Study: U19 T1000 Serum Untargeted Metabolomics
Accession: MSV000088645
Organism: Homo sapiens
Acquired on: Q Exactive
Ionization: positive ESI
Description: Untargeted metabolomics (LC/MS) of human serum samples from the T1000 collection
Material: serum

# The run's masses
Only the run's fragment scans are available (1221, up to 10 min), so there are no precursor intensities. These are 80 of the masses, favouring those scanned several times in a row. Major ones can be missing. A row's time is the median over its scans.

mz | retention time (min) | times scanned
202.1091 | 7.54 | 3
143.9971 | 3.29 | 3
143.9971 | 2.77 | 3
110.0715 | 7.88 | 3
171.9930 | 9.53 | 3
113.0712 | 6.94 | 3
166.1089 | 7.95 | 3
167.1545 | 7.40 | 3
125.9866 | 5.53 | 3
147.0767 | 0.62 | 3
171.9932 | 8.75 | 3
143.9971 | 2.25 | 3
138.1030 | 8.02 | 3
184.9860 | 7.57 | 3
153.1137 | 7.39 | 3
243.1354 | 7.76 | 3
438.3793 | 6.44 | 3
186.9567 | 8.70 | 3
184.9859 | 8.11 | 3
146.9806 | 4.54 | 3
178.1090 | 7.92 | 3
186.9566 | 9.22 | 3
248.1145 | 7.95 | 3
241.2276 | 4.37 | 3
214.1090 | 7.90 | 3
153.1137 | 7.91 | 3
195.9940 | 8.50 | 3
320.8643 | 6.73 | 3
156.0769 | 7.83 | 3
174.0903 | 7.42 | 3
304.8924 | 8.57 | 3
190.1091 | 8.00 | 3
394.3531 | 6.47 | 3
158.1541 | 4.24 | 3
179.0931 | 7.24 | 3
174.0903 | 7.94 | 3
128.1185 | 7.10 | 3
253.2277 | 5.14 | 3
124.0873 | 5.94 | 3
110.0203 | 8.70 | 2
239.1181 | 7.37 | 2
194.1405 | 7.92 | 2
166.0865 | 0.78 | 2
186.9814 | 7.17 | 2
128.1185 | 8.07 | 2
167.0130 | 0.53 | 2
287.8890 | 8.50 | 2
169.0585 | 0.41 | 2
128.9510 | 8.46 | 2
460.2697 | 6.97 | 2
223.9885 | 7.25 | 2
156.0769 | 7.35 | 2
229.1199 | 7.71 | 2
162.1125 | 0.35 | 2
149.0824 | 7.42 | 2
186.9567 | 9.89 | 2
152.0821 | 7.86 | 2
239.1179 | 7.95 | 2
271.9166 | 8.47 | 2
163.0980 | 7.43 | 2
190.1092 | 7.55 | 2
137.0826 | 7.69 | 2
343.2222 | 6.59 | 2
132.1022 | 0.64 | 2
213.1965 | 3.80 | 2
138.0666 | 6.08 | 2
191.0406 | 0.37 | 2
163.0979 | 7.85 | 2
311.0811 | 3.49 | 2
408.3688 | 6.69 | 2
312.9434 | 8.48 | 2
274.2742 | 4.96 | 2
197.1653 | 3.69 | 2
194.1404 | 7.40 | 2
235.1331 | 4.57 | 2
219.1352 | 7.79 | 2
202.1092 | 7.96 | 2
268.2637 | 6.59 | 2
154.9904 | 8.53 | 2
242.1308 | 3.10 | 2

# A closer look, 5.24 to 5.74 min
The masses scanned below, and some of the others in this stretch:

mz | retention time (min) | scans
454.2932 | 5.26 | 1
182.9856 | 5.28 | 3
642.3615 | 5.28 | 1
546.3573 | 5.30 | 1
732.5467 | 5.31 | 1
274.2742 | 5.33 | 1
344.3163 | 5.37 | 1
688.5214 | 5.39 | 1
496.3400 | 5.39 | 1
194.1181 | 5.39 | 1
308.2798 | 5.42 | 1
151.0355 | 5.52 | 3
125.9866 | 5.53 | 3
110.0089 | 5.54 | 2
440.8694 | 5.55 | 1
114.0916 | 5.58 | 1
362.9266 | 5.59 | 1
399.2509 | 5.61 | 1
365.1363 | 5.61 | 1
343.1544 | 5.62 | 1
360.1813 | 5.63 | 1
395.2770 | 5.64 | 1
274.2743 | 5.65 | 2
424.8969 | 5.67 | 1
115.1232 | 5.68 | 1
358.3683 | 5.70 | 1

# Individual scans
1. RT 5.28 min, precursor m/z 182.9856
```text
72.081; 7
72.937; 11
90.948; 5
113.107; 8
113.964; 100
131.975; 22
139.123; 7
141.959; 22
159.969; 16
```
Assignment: Reads as inorganic or metal-containing ion. (p = 0.80)

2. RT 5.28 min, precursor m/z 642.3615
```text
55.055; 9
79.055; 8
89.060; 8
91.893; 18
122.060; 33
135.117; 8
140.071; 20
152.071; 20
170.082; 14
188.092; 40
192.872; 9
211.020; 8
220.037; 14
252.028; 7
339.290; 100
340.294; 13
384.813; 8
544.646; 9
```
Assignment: Small ions: 170.082 C8H12NO3+, 152.071 C8H10NO2+, 140.071 C7H10NO2+, 135.117 C10H15+, 122.060 C7H8NO+, 89.060 C4H9O2+, 79.055 C6H7+, 55.055 C4H7+.

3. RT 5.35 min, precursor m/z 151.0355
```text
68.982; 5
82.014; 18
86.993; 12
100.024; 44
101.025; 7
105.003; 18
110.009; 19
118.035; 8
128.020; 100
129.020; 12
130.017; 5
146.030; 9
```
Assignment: Reads as magnesium adduct ion (MgC5H7N2O2+). (p = 0.79)

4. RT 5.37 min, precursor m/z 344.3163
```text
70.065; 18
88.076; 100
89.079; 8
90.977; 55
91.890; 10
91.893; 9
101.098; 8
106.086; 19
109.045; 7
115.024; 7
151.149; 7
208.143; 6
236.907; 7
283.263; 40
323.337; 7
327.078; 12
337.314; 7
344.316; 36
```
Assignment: Tentatively N,N-bis(2-hydroxyethyl)hexadecanamide, CCCCCCCCCCCCCCCC(=O)N(CCO)CCO or a related isomer (C20H41NO3, [M+H]+). (p = 0.55). Likely class: Fatty Acyls.
Annotated peaks:
  344.316 precursor
  283.263 C18H35O2+ loss of C2H7NO
  151.149 C11H19+
  106.086 C4H12NO2+
  88.076 C4H10NO+
  70.065 C4H8N+

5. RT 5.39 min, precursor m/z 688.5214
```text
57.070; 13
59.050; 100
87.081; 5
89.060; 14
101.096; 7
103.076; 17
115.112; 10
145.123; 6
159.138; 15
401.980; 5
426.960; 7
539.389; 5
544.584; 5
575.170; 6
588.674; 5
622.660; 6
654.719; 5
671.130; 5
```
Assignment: C34H74NO12+; most likely C34H70O12 as [M+NH4]+. No structure assigned. (p = 0.86). Likely class: Organooxygen compounds.
Annotated peaks:
  159.138 C9H19O2+
  145.123 C8H17O2+
  115.112 C7H15O+
  103.076 C5H11O2+
  101.096 C6H13O+
  89.060 C4H9O2+
  87.081 C5H11O+
  59.050 C3H7O+
  57.070 C4H9+

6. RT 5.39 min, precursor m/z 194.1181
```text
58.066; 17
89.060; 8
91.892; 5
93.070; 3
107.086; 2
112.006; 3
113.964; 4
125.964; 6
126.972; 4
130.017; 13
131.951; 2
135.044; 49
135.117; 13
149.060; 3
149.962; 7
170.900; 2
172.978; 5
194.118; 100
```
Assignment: Best ion formula, uncertain: C11H16NO2+. (p = 0.62).
Possible structures (probability):
  (3-carboxyphenyl)methyl-trimethylazanium, C[N+](C)(C)Cc1cccc(C(=O)O)c1 as [M]+ 0.34
  (4-carboxyphenyl)methyl-trimethylazanium, C[N+](C)(C)Cc1ccc(C(=O)O)cc1 as [M]+ 0.12
  1,3-Benzodioxolylbutanamine, CCC(N)Cc1ccc2c(c1)OCO2 as [M+H]+ 0.05
  not listed 0.49
Annotated peaks:
  194.118 precursor
  149.060 C9H9O2+ loss of C2H7N
  135.117 C10H15+ loss of CHNO2
  135.044 C8H7O2+ loss of C3H9N
  107.086 C8H11+ loss of C3H5NO2
  93.070 C7H9+
  58.066 C3H8N+

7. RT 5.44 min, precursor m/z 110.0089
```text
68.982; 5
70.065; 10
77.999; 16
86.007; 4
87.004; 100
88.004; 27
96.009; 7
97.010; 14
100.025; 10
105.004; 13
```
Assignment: Reads as magnesium adduct ion (MgC3H4NO2+). (p = 0.94)

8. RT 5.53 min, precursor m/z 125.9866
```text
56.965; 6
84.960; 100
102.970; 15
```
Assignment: Reads as calcium adduct ion (CaC3H4NO2+). (p = 0.65)

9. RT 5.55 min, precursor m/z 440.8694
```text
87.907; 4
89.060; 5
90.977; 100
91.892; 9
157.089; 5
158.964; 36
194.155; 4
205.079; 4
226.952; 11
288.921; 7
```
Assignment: Reads as inorganic or metal-containing ion. (p = 0.80)

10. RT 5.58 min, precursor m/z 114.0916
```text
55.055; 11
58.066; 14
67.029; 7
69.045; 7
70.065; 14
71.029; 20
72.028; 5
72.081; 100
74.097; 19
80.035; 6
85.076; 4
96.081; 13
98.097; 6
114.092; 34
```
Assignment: C6H12NO+; most likely C6H11NO as [M+H]+. No structure assigned. (p = 0.87).
Possible structures for C6H11NO [M+H]+ (probability):
  3-iminohexan-2-one, CCCC(=N)C(C)=O 0.08
  2-Acetylpyrrolidine, CC(=O)C1CCCN1 0.05
  5-iminohexan-2-one, CC(=N)CCC(C)=O 0.03
  not listed 0.84
Annotated peaks:
  114.092 precursor
  96.081 C6H10N+ loss of H2O
  72.081 C4H10N+ loss of C2H2O
  70.065 C4H8N+ loss of C2H4O
  58.066 C3H8N+ loss of C3H4O
  55.055 C4H7+ loss of C2H5NO

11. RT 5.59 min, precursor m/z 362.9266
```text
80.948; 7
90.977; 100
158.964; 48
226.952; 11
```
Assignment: Reads as salt cluster ion. (p = 0.94)

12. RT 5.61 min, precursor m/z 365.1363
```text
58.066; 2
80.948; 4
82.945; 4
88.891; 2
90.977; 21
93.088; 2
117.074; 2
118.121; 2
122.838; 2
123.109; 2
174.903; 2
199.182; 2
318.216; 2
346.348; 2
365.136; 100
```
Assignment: Best ion formula, uncertain: C20H22NaO5+. Another ion of the same compound would help confirm this.

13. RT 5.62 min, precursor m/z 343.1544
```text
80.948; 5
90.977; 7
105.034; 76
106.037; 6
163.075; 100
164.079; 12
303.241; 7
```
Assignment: [M+H]+ of C20H22O5; best candidate, uncertain: Di(propylene glycol) dibenzoate, CC(COCC(C)OC(=O)c1ccccc1)OC(=O)c1ccccc1. (p = 0.60). Likely class: Benzene and substituted derivatives.
Possible structures for C20H22O5 [M+H]+ (probability):
  Di(propylene glycol) dibenzoate, CC(COCC(C)OC(=O)c1ccccc1)OC(=O)c1ccccc1 0.60
  2-(2-benzoyloxypropoxy)propyl benzoate, CC(COC(=O)c1ccccc1)OCC(C)OC(=O)c1ccccc1 0.11
  3-(3-benzoyloxypropoxy)propyl benzoate, O=C(OCCCOCCCOC(=O)c1ccccc1)c1ccccc1 0.10
  2-(1-benzoyloxypropan-2-yloxy)propyl benzoate, CC(COC(=O)c1ccccc1)OC(C)COC(=O)c1ccccc1 0.09
  not listed 0.10
Annotated peaks:
  163.075 C10H11O2+
  105.034 C7H5O+

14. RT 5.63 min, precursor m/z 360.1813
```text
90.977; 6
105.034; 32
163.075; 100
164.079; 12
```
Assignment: Comes out with scan 13, and the two masses fit one molecule, C20H22O5, as [M+H]+ there and [M+NH4]+ here. Likely Di(propylene glycol) dibenzoate, CC(COCC(C)OC(=O)c1ccccc1)OC(=O)c1ccccc1 or a close isomer (C20H22O5, [M+NH4]+). (p = 0.72). Likely class: Benzene and substituted derivatives. A better scan would help confirm this.
Possible structures for C20H22O5 [M+NH4]+ (probability):
  Di(propylene glycol) dibenzoate, CC(COCC(C)OC(=O)c1ccccc1)OC(=O)c1ccccc1 0.41
  2-(2-benzoyloxypropoxy)propyl benzoate, CC(COC(=O)c1ccccc1)OCC(C)OC(=O)c1ccccc1 0.15
  2-(1-benzoyloxypropan-2-yloxy)propyl benzoate, CC(COC(=O)c1ccccc1)OC(C)COC(=O)c1ccccc1 0.07
  3-(3-benzoyloxypropoxy)propyl benzoate, O=C(OCCCOCCCOC(=O)c1ccccc1)c1ccccc1 0.05
  not listed 0.32
Annotated peaks:
  163.075 C10H11O2+
  105.034 C7H5O+

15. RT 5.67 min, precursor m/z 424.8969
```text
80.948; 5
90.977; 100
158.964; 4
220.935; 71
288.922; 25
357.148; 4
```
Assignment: Reads as inorganic or metal-containing ion. A better scan would help confirm this. (p = 0.78)

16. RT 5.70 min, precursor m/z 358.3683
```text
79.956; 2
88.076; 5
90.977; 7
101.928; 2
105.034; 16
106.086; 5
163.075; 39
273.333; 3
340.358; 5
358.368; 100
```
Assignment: Ion formula C22H48NO2+; adduct and structure open.

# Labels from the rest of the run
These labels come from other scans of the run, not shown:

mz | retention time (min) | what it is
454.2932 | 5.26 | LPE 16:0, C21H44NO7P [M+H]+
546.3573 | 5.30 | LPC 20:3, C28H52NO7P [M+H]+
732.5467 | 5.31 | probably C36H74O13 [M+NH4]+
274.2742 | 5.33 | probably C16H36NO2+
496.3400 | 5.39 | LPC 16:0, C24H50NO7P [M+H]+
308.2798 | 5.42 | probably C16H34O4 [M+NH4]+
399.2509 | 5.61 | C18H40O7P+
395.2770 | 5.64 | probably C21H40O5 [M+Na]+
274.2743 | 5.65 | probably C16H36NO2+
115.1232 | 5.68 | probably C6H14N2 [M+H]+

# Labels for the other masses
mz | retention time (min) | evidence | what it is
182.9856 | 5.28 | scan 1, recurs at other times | probably an inorganic or metal-containing ion (perhaps background, or a peak's tail)
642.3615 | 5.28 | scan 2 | unlabelled
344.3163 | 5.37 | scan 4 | tentatively N,N-bis(2-hydroxyethyl)hexadecanamide or an isomer, C20H41NO3 [M+H]+, usually a lab contaminant
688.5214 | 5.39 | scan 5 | probably C34H70O12 [M+NH4]+
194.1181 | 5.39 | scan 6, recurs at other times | tentatively C11H16NO2+ (perhaps background, or a peak's tail)
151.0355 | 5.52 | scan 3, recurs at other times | probably a magnesium adduct ion (perhaps background, or a peak's tail)
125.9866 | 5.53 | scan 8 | probably a calcium adduct ion
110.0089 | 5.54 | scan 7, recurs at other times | probably a magnesium adduct ion (perhaps background, or a peak's tail)
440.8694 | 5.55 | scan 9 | probably an inorganic or metal-containing ion
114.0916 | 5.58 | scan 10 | probably C6H11NO [M+H]+
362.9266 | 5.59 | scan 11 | probably a salt cluster ion
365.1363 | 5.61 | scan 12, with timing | probably [M+Na]+ of the molecule that gives 360.1813 (likely Di(propylene glycol) dibenzoate or an isomer), usually a lab contaminant
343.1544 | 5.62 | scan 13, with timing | probably [M+H]+ of the molecule that gives 360.1813 (likely Di(propylene glycol) dibenzoate or an isomer), usually a lab contaminant
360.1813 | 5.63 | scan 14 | likely Di(propylene glycol) dibenzoate or an isomer, C20H22O5 [M+NH4]+, usually a lab contaminant
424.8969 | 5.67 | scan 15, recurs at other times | probably an inorganic or metal-containing ion (perhaps background, or a peak's tail)
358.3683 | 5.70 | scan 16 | probably C22H48NO2+

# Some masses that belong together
- At 5.63 min, 3 masses probably come from one molecule, likely Di(propylene glycol) dibenzoate or an isomer (C20H22O5), usually a lab contaminant: 360.1813 [M+NH4]+, 343.1544 [M+H]+ and 365.1363 [M+Na]+.